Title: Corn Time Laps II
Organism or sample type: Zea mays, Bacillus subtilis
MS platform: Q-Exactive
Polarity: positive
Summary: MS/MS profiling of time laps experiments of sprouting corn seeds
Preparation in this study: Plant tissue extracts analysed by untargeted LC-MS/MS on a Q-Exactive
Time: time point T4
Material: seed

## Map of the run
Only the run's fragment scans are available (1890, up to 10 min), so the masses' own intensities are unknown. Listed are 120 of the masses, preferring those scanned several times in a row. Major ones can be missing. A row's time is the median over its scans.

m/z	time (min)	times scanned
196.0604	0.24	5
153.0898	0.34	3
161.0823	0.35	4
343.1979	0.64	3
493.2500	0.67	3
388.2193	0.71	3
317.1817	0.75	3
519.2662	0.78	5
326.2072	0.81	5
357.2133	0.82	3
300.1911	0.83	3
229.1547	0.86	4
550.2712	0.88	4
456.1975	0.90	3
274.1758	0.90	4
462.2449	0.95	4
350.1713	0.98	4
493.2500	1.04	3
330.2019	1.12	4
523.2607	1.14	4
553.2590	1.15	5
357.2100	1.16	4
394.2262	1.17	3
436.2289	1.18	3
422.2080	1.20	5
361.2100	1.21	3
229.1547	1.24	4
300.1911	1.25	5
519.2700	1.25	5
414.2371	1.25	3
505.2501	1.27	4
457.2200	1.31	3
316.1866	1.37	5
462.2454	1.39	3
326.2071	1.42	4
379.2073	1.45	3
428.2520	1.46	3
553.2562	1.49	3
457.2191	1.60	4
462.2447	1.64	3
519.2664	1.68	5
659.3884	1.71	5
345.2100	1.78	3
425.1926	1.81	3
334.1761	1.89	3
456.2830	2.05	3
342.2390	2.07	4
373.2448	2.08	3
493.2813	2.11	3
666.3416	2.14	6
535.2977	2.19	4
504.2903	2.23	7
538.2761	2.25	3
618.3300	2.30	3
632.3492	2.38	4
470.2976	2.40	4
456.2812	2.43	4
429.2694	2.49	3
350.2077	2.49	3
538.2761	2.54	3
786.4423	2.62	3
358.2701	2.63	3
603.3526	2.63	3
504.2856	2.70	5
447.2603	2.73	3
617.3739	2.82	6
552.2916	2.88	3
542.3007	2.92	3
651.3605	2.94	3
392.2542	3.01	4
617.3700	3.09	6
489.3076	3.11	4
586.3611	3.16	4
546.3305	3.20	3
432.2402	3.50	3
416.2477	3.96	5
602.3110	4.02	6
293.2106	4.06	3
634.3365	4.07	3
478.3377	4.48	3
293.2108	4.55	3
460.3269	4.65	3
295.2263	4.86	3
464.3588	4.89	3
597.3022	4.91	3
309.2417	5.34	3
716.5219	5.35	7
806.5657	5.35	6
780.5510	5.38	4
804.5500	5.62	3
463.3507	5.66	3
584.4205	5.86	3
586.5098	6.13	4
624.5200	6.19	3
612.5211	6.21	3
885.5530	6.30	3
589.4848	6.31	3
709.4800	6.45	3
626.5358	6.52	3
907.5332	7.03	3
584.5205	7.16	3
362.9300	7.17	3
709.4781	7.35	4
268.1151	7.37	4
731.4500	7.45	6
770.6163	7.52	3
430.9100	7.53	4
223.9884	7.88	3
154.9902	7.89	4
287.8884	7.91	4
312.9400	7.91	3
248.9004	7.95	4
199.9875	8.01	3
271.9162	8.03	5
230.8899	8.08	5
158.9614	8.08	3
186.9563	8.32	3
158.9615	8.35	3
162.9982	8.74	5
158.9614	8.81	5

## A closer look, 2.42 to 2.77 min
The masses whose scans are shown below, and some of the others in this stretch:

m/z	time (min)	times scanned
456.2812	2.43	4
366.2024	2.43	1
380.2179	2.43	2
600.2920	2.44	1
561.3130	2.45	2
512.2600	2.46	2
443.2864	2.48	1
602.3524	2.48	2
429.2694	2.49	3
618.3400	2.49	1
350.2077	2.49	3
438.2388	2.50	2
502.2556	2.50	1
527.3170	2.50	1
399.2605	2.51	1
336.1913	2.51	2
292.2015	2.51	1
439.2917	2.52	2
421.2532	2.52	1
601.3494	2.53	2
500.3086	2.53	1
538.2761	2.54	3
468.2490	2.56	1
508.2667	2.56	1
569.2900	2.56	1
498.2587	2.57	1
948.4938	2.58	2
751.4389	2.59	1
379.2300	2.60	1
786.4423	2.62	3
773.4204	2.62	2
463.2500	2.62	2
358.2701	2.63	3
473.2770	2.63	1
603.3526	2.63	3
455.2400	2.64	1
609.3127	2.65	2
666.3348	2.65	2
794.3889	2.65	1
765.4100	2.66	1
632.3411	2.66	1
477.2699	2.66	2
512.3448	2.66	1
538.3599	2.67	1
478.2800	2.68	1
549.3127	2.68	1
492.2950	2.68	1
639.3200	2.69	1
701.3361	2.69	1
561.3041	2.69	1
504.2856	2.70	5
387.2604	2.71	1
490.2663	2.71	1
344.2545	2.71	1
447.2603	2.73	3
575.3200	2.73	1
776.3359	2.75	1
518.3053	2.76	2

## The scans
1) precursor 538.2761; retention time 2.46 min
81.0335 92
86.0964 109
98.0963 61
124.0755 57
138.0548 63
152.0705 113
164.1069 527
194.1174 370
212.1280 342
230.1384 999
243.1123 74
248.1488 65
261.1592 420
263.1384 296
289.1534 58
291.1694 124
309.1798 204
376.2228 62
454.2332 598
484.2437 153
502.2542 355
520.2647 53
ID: Ion C26H40N3O9+, likely [M+H]+ of C26H39N3O9; structure open. Likely class: Carboxylic acids and derivatives.
Annotated peaks: 81.0335 C5H5O+; 86.0964 C5H12N+; 98.0963 C6H12N+; 124.0755 C7H10NO+; 138.0548 C7H8NO2+; 152.0705 C8H10NO2+; 164.1069 C10H14NO+; 194.1174 C11H16NO2+; 212.1280 C11H18NO3+; 230.1384 C11H20NO4+; 243.1123 C14H15N2O2+; 248.1488 C11H22NO5+; 261.1592 C15H21N2O2+; 263.1384 C14H19N2O3+; 289.1534 C16H21N2O3+; 291.1694 C16H23N2O3+; 309.1798 C16H25N2O4+; 376.2228 C20H30N3O4+; 454.2332 C25H32N3O5+; 484.2437 C26H34N3O6+ (3 H2O lost); 502.2542 C26H36N3O7+ (2 H2O lost); 520.2647 C26H38N3O8+ (H2O lost)
Structure candidates for C26H39N3O9 [M+H]+, most likely first: CC(C)CC(NCC(=O)C(O)C(O)C(O)CO)C(=O)N1CCCC1C(=O)NC(Cc1ccccc1)C(=O)O (in silico), p=11%; CCC(C)C(NCC(=O)C(O)C(O)C(O)CO)C(=O)N1CCCC1C(=O)NC(Cc1ccccc1)C(=O)O (in silico), p=5%; something else, p=84%

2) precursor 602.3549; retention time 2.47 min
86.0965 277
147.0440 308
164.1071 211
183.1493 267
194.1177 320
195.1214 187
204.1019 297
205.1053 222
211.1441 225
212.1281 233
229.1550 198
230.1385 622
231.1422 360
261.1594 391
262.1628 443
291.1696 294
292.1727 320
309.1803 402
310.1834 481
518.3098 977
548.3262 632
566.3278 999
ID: Losses from the precursor: 3 H2O to 548.3262. Fragments with one fitting formula: 86.0965 C5H12N+.

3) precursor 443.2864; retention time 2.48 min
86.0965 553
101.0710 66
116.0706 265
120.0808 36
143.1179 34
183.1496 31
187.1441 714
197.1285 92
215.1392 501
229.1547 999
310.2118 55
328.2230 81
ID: Ion C21H39N4O6+, likely [M+H]+ of C21H38N4O6; structure open.
Annotated peaks: 86.0965 C5H12N+; 101.0710 C4H9N2O+; 116.0706 C5H10NO2+; 187.1441 C9H19N2O2+; 197.1285 C10H17N2O2+; 215.1392 C10H19N2O3+; 229.1547 C11H21N2O3+; 310.2118 C16H28N3O3+; 328.2230 C16H30N3O4+

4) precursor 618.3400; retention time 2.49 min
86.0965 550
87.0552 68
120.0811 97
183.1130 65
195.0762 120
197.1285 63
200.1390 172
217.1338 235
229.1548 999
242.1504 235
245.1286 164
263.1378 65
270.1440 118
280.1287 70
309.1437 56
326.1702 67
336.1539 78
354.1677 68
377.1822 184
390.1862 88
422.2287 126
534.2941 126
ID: Fragments with one fitting formula: 120.0811 C8H10N+, 87.0552 C3H7N2O+, 86.0965 C5H12N+.

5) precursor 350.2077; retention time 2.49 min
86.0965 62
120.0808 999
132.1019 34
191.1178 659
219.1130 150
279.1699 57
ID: Ion C18H28N3O4+, likely [M+H]+ of C18H27N3O4; structure open.
Annotated peaks: 86.0965 C5H12N+; 120.0808 C8H10N+; 191.1178 C11H15N2O+; 219.1130 C12H15N2O2+; 279.1699 C15H23N2O3+ (C3H5NO lost)
Structure candidates for C18H27N3O4 [M+H]+, most likely first: Ala-Phe-Leu, CC(C)CC(NC(=O)C(Cc1ccccc1)NC(=O)C(C)N)C(=O)O, p=16%; Ala-Phe-Ile, CCC(C)C(NC(=O)C(Cc1ccccc1)NC(=O)C(C)N)C(=O)O, p=12%; something else, p=72%

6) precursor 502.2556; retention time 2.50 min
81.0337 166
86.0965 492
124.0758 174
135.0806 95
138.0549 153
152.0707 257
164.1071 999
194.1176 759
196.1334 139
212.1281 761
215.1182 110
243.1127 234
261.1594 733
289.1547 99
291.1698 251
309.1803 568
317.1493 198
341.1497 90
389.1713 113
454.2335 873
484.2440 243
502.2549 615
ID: Elutes with scan 1, and the two masses fit one molecule, C26H39N3O9, as [M+H]+ there and [M+H-2H2O]+ here. That would make the ion C26H36N3O7+.
Annotated peaks: 81.0337 C5H5O+; 86.0965 C5H12N+; 124.0758 C7H10NO+; 135.0806 C9H11O+; 138.0549 C7H8NO2+; 152.0707 C8H10NO2+; 164.1071 C10H14NO+; 194.1176 C11H16NO2+; 196.1334 C11H18NO2+; 212.1281 C11H18NO3+; 215.1182 C13H15N2O+; 243.1127 C14H15N2O2+; 261.1594 C15H21N2O2+; 289.1547 C16H21N2O3+; 291.1698 C16H23N2O3+; 309.1803 C16H25N2O4+; 317.1493 C17H21N2O4+; 341.1497 C19H21N2O4+; 389.1713 C20H25N2O6+; 454.2335 C25H32N3O5+ (CH4O2 lost); 484.2440 C26H34N3O6+ (H2O lost); 502.2549 C26H36N3O7+ (precursor)

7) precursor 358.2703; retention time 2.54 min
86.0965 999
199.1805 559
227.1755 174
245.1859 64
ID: Ion C18H36N3O4+, likely [M+H]+ of C18H35N3O4; structure open.
Annotated peaks: 86.0965 C5H12N+; 199.1805 C11H23N2O+; 227.1755 C12H23N2O2+; 245.1859 C12H25N2O3+
Structure candidates for C18H35N3O4 [M+H]+, most likely first: Leu-leu-leu, CC(C)CC(N)C(=O)NC(CC(C)C)C(=O)NC(CC(C)C)C(=O)O, p=15%; Ile-Ile-Ile, CCC(C)C(N)C(=O)NC(C(=O)NC(C(=O)O)C(C)CC)C(C)CC, p=4%; something else, p=81%

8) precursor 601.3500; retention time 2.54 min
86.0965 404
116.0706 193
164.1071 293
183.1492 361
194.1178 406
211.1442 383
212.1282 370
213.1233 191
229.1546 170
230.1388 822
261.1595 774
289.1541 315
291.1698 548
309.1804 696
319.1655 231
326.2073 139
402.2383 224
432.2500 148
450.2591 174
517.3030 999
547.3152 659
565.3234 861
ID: Fragments with one fitting formula: 116.0706 C5H10NO2+, 86.0965 C5H12N+.

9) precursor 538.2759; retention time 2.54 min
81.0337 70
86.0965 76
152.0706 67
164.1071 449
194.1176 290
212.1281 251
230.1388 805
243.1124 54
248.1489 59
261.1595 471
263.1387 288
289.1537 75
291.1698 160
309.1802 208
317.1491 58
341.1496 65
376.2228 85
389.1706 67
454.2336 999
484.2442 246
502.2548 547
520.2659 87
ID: Ion C26H40N3O9+, likely [M+H]+ of C26H39N3O9; structure open. Likely class: Carboxylic acids and derivatives.
Annotated peaks: 81.0337 C5H5O+; 86.0965 C5H12N+; 152.0706 C8H10NO2+; 164.1071 C10H14NO+; 194.1176 C11H16NO2+; 212.1281 C11H18NO3+; 230.1388 C11H20NO4+; 243.1124 C14H15N2O2+; 248.1489 C11H22NO5+; 261.1595 C15H21N2O2+; 263.1387 C14H19N2O3+; 289.1537 C16H21N2O3+; 291.1698 C16H23N2O3+; 309.1802 C16H25N2O4+; 317.1491 C17H21N2O4+; 376.2228 C20H30N3O4+; 389.1706 C20H25N2O6+; 454.2336 C25H32N3O5+; 484.2442 C26H34N3O6+ (3 H2O lost); 502.2548 C26H36N3O7+ (2 H2O lost); 520.2659 C26H38N3O8+ (H2O lost)
Structure candidates for C26H39N3O9 [M+H]+, most likely first: CC(C)CC(NCC(=O)C(O)C(O)C(O)CO)C(=O)N1CCCC1C(=O)NC(Cc1ccccc1)C(=O)O (in silico), p=11%; CCC(C)C(NCC(=O)C(O)C(O)C(O)CO)C(=O)N1CCCC1C(=O)NC(Cc1ccccc1)C(=O)O (in silico), p=5%; something else, p=84%

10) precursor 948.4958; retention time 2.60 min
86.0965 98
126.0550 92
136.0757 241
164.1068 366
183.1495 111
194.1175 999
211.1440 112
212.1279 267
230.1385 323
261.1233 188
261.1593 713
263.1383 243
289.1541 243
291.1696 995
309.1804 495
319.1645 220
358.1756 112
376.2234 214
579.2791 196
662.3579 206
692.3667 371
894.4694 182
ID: Losses from the precursor: 3 H2O to 894.4694. Fragments with one fitting formula: 86.0965 C5H12N+.

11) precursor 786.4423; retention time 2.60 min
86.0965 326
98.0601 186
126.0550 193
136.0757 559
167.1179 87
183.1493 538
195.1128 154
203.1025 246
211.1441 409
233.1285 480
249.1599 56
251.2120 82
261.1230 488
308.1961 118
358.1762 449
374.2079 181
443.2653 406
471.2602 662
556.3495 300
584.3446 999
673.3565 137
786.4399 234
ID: Ion formula probably C39H60N7O10+.
Annotated peaks: 86.0965 C5H12N+; 98.0601 C5H8NO+; 126.0550 C6H8NO2+; 136.0757 C8H10NO+; 167.1179 C9H15N2O+; 183.1493 C10H19N2O+; 195.1128 C10H15N2O2+; 203.1025 C8H15N2O4+; 211.1441 C11H19N2O2+; 233.1285 C13H17N2O2+; 249.1599 C14H21N2O2+; 251.2120 C15H27N2O+; 261.1230 C14H17N2O3+; 308.1961 C16H26N3O3+; 786.4399 C39H60N7O10+ (precursor)

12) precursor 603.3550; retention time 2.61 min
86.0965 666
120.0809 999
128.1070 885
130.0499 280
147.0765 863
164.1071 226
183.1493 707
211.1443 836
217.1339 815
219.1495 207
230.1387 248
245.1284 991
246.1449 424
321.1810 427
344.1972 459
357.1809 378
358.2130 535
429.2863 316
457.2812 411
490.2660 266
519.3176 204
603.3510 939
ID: Tentative formulas, best first: C33H52N2O6P+ 0.15. Fragments with one fitting formula: 147.0765 C5H11N2O3+, 130.0499 C5H8NO3+, 120.0809 C8H10N+, 86.0965 C5H12N+.

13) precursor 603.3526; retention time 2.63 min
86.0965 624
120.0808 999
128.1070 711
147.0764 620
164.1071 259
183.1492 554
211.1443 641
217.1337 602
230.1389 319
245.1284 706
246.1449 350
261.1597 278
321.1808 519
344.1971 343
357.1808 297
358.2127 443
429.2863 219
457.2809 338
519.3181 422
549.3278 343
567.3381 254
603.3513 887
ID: Ion C30H47N6O7+, likely [M+H]+ of C30H46N6O7; structure open. This scan alone may not settle the call.
Annotated peaks: 86.0965 C5H12N+; 120.0808 C8H10N+; 128.1070 C7H14NO+; 147.0764 C5H11N2O3+; 164.1071 C10H14NO+; 183.1492 C10H19N2O+; 211.1443 C11H19N2O2+; 217.1337 C13H17N2O+; 245.1284 C14H17N2O2+; 246.1449 C10H20N3O4+; 261.1597 C15H21N2O2+; 344.1971 C19H26N3O3+; 357.1808 C20H25N2O4+; 358.2127 C20H28N3O3+; 457.2809 C25H37N4O4+; 519.3181 C27H43N4O6+ (C3H4N2O lost); 549.3278 C28H45N4O7+ (C2H2N2 lost); 603.3513 C30H47N6O7+ (precursor)

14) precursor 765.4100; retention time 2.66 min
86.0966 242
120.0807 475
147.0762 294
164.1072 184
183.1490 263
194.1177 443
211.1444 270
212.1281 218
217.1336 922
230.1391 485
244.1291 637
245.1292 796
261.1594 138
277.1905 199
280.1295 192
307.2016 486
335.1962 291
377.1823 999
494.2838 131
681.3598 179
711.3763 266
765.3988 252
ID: Losses from the precursor: 3 H2O to 711.3763. Fragments with one fitting formula: 147.0762 C5H11N2O3+, 120.0807 C8H10N+, 86.0966 C5H12N+.

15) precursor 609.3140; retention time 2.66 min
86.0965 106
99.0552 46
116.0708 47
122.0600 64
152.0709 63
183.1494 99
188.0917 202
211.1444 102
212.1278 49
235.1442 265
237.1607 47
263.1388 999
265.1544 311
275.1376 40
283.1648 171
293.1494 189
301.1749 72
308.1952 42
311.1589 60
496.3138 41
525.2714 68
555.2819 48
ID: Ion C29H45N4O10+, likely [M+H]+ of C29H44N4O10; structure open.
Annotated peaks: 86.0965 C5H12N+; 99.0552 C4H7N2O+; 116.0708 C5H10NO2+; 122.0600 C7H8NO+; 152.0709 C8H10NO2+; 183.1494 C10H19N2O+; 188.0917 C8H14NO4+; 211.1444 C11H19N2O2+; 212.1278 C11H18NO3+; 235.1442 C13H19N2O2+; 237.1607 C13H21N2O2+; 263.1388 C14H19N2O3+; 265.1544 C14H21N2O3+; 283.1648 C14H23N2O4+; 293.1494 C15H21N2O4+; 301.1749 C14H25N2O5+; 308.1952 C16H26N3O3+; 311.1589 C15H23N2O5+; 555.2819 C29H39N4O7+ (3 H2O lost)

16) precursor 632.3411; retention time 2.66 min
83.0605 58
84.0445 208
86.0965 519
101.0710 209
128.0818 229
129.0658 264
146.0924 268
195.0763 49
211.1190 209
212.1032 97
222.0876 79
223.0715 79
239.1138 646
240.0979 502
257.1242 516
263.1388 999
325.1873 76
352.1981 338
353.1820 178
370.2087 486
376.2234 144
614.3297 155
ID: Ion C30H46N7O8+, likely [M+H]+ of C30H45N7O8; structure open. Likely class: Polypeptides.
Annotated peaks: 83.0605 C4H7N2+; 84.0445 C4H6NO+; 86.0965 C5H12N+; 101.0710 C4H9N2O+; 128.0818 C5H10N3O+; 129.0658 C5H9N2O2+; 146.0924 C5H12N3O2+; 195.0763 C9H11N2O3+; 212.1032 C9H14N3O3+; 222.0876 C10H12N3O3+; 263.1388 C14H19N2O3+; 353.1820 C16H25N4O5+; 370.2087 C16H28N5O5+; 614.3297 C30H44N7O7+ (H2O lost)

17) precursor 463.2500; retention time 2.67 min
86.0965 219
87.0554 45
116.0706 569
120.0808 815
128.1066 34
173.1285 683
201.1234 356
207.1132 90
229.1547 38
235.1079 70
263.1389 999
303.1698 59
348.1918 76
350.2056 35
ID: Fragments with one fitting formula: 120.0808 C8H10N+, 116.0706 C5H10NO2+, 86.0965 C5H12N+.

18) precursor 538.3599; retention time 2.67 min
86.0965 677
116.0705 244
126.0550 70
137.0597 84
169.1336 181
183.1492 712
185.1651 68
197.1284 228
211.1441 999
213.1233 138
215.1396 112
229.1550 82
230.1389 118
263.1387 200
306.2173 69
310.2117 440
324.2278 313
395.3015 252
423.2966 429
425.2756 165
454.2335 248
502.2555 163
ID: Fragments with one fitting formula: 116.0705 C5H10NO2+, 86.0965 C5H12N+.

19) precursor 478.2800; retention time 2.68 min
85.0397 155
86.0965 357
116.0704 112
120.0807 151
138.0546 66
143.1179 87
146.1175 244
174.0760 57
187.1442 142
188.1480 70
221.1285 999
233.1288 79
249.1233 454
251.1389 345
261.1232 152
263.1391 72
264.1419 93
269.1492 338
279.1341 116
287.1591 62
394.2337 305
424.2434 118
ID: Fragments with one fitting formula: 120.0807 C8H10N+, 116.0704 C5H10NO2+, 86.0965 C5H12N+, 85.0397 C3H5N2O+.

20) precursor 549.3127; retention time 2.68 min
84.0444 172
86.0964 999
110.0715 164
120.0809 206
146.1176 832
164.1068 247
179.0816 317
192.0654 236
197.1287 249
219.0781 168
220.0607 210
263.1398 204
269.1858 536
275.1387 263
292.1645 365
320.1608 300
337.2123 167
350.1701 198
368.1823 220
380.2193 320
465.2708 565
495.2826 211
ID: Losses from the precursor: 3 H2O to 495.2826. Fragments with one fitting formula: 120.0809 C8H10N+, 86.0964 C5H12N+, 84.0444 C4H6NO+.

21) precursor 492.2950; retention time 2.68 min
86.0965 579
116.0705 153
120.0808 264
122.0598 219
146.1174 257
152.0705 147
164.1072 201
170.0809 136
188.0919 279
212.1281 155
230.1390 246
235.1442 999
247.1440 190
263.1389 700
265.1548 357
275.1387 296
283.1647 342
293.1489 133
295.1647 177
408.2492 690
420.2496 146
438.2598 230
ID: Ion formula probably C27H42NO7+.

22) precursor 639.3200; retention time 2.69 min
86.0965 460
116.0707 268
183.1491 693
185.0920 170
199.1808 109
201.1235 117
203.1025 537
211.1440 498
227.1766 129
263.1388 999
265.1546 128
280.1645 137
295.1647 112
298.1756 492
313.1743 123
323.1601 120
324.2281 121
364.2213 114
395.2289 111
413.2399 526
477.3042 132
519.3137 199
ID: Ion C30H47N4O11+, likely [M+H]+ of C30H46N4O11; structure open. This scan alone may not settle the call.
Annotated peaks: 86.0965 C5H12N+; 116.0707 C5H10NO2+; 183.1491 C10H19N2O+; 185.0920 C8H13N2O3+; 199.1808 C11H23N2O+; 201.1235 C9H17N2O3+; 203.1025 C8H15N2O4+; 211.1440 C11H19N2O2+; 227.1766 C12H23N2O2+; 263.1388 C14H19N2O3+; 265.1546 C14H21N2O3+; 280.1645 C14H22N3O3+; 295.1647 C15H23N2O4+; 298.1756 C14H24N3O4+; 313.1743 C15H25N2O5+; 323.1601 C16H23N2O5+; 324.2281 C17H30N3O3+; 364.2213 C19H30N3O4+
Structure candidates for C30H46N4O11 [M+H]+, most likely first: CC(C)CC(NC(=O)C(NCC(=O)C(O)C(O)C(O)CO)C(C)O)C(=O)NC(Cc1ccccc1)C(=O)N1CCCC1C(=O)O (in silico), p=13%; something else, p=87%

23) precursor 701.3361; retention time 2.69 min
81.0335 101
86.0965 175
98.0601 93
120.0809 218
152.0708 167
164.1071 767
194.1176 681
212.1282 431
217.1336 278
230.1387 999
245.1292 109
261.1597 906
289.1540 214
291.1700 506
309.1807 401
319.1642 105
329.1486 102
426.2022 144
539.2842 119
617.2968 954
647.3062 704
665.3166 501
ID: Losses from the precursor: 2 H2O to 665.3166, 3 H2O to 647.3062, C6H10O5 to 539.2842. Fragments with one fitting formula: 120.0809 C8H10N+, 86.0965 C5H12N+.

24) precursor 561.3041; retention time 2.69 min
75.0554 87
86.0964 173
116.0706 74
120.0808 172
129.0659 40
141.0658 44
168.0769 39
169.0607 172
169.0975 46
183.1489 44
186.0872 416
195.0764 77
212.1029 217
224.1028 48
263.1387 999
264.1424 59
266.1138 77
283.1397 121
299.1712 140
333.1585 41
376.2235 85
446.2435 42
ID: Ion C27H41N6O7+, likely [M+H]+ of C27H40N6O7; structure open.
Annotated peaks: 75.0554 C2H7N2O+; 86.0964 C5H12N+; 116.0706 C5H10NO2+; 120.0808 C8H10N+; 129.0659 C5H9N2O2+; 141.0658 C6H9N2O2+; 169.0607 C7H9N2O3+; 169.0975 C8H13N2O2+; 183.1489 C10H19N2O+; 186.0872 C7H12N3O3+; 195.0764 C9H11N2O3+; 212.1029 C9H14N3O3+; 224.1028 C10H14N3O3+; 263.1387 C14H19N2O3+; 266.1138 C12H16N3O4+; 283.1397 C12H19N4O4+; 299.1712 C13H23N4O4+; 376.2235 C20H30N3O4+

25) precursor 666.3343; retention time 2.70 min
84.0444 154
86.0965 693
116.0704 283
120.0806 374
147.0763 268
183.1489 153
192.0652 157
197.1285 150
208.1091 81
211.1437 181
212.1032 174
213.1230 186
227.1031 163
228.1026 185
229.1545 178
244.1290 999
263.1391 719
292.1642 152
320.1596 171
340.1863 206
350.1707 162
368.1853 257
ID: Ion formula probably C31H48N5O11+.
Annotated peaks: 84.0444 C4H6NO+; 86.0965 C5H12N+; 116.0704 C5H10NO2+; 120.0806 C8H10N+; 147.0763 C5H11N2O3+; 183.1489 C10H19N2O+; 192.0652 C10H10NO3+; 197.1285 C10H17N2O2+; 211.1437 C11H19N2O2+; 212.1032 C9H14N3O3+; 213.1230 C10H17N2O3+; 227.1031 C10H15N2O4+; 228.1026 C14H14NO2+; 229.1545 C11H21N2O3+; 244.1290 C10H18N3O4+; 263.1391 C14H19N2O3+; 292.1642 C15H22N3O3+; 320.1596 C16H22N3O4+; 340.1863 C16H26N3O5+; 350.1707 C17H24N3O5+; 368.1853 C22H26NO4+

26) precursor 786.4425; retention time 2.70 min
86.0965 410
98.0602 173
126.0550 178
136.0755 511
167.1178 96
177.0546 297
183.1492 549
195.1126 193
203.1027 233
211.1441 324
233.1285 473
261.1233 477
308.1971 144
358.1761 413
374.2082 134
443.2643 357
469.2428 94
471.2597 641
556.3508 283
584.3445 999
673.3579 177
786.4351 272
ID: Ion formula probably C39H60N7O10+.
Annotated peaks: 86.0965 C5H12N+; 98.0602 C5H8NO+; 126.0550 C6H8NO2+; 136.0755 C8H10NO+; 167.1178 C9H15N2O+; 177.0546 C10H9O3+; 183.1492 C10H19N2O+; 195.1126 C10H15N2O2+; 211.1441 C11H19N2O2+; 233.1285 C13H17N2O2+; 261.1233 C14H17N2O3+; 308.1971 C16H26N3O3+; 786.4351 C39H60N7O10+ (precursor)

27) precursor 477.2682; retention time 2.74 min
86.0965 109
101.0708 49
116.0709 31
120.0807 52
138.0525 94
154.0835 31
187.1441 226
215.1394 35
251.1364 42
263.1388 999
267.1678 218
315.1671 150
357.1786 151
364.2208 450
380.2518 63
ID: Ion C24H37N4O6+, likely [M+H]+ of C24H36N4O6; structure open.
Annotated peaks: 86.0965 C5H12N+; 101.0708 C4H9N2O+; 120.0807 C8H10N+; 187.1441 C9H19N2O2+; 263.1388 C14H19N2O3+; 315.1671 C13H23N4O5+; 364.2208 C19H30N3O4+
Structure candidates for C24H36N4O6 [M+H]+, most likely first: CCC(C)C(NC(=O)C(N)C(C)O)C(=O)N1CCCC1C(=O)NC(Cc1ccccc1)C(=O)O (in silico), p=12%; CC(C)CC(NC(=O)C(N)C(C)O)C(=O)N1CCCC1C(=O)NC(Cc1ccccc1)C(=O)O (in silico), p=7%; something else, p=81%

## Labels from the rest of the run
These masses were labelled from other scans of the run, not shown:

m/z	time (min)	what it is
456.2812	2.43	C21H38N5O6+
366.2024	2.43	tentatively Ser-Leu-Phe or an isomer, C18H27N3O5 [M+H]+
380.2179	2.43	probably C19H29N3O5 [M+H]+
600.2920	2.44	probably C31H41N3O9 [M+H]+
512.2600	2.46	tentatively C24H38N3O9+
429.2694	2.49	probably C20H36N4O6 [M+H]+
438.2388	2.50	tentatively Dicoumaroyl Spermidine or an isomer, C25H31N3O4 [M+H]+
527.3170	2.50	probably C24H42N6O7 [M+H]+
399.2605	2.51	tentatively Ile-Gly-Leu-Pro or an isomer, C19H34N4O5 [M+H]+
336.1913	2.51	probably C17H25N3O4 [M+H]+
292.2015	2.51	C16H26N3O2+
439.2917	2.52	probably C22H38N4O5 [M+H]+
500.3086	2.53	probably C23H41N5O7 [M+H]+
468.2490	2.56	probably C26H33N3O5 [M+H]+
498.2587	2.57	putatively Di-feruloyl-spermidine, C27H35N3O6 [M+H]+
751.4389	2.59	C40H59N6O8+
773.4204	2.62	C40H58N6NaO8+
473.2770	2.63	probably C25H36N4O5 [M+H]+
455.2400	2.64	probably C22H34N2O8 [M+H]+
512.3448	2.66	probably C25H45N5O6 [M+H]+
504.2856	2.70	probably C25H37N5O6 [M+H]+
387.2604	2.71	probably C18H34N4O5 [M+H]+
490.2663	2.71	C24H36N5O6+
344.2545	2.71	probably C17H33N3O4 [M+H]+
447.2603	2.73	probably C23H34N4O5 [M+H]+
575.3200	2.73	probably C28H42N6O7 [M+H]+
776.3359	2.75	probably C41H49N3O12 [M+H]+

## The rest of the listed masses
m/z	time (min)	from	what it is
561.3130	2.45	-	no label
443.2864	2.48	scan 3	probably C21H38N4O6 [M+H]+
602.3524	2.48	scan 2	no label
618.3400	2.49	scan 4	no label
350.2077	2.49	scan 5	probably C18H27N3O4 [M+H]+
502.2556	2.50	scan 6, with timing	probably [M+H-2H2O]+ of the molecule that gives 538.2761 (C26H39N3O9)
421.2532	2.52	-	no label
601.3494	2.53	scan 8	no label
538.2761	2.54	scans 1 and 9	probably C26H39N3O9 [M+H]+
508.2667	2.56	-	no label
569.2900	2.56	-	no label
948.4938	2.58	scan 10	no label
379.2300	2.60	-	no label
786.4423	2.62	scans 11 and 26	tentatively C39H60N7O10+
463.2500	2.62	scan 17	no label
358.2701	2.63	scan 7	probably C18H35N3O4 [M+H]+
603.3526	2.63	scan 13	probably C30H46N6O7 [M+H]+
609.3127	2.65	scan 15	probably C29H44N4O10 [M+H]+
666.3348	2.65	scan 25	tentatively C31H48N5O11+
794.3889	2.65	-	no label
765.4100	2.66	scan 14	no label
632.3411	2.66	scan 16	probably C30H45N7O8 [M+H]+
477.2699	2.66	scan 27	probably C24H36N4O6 [M+H]+
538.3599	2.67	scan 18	no label
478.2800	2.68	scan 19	no label
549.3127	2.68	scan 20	no label
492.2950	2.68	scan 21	tentatively C27H42NO7+
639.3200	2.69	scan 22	probably C30H46N4O11 [M+H]+
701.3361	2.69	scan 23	no label
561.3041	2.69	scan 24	probably C27H40N6O7 [M+H]+
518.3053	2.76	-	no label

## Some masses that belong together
- At 2.54 min, 2 masses probably come from one molecule, C26H39N3O9: 538.2761 [M+H]+ and 502.2556 [M+H-2H2O]+.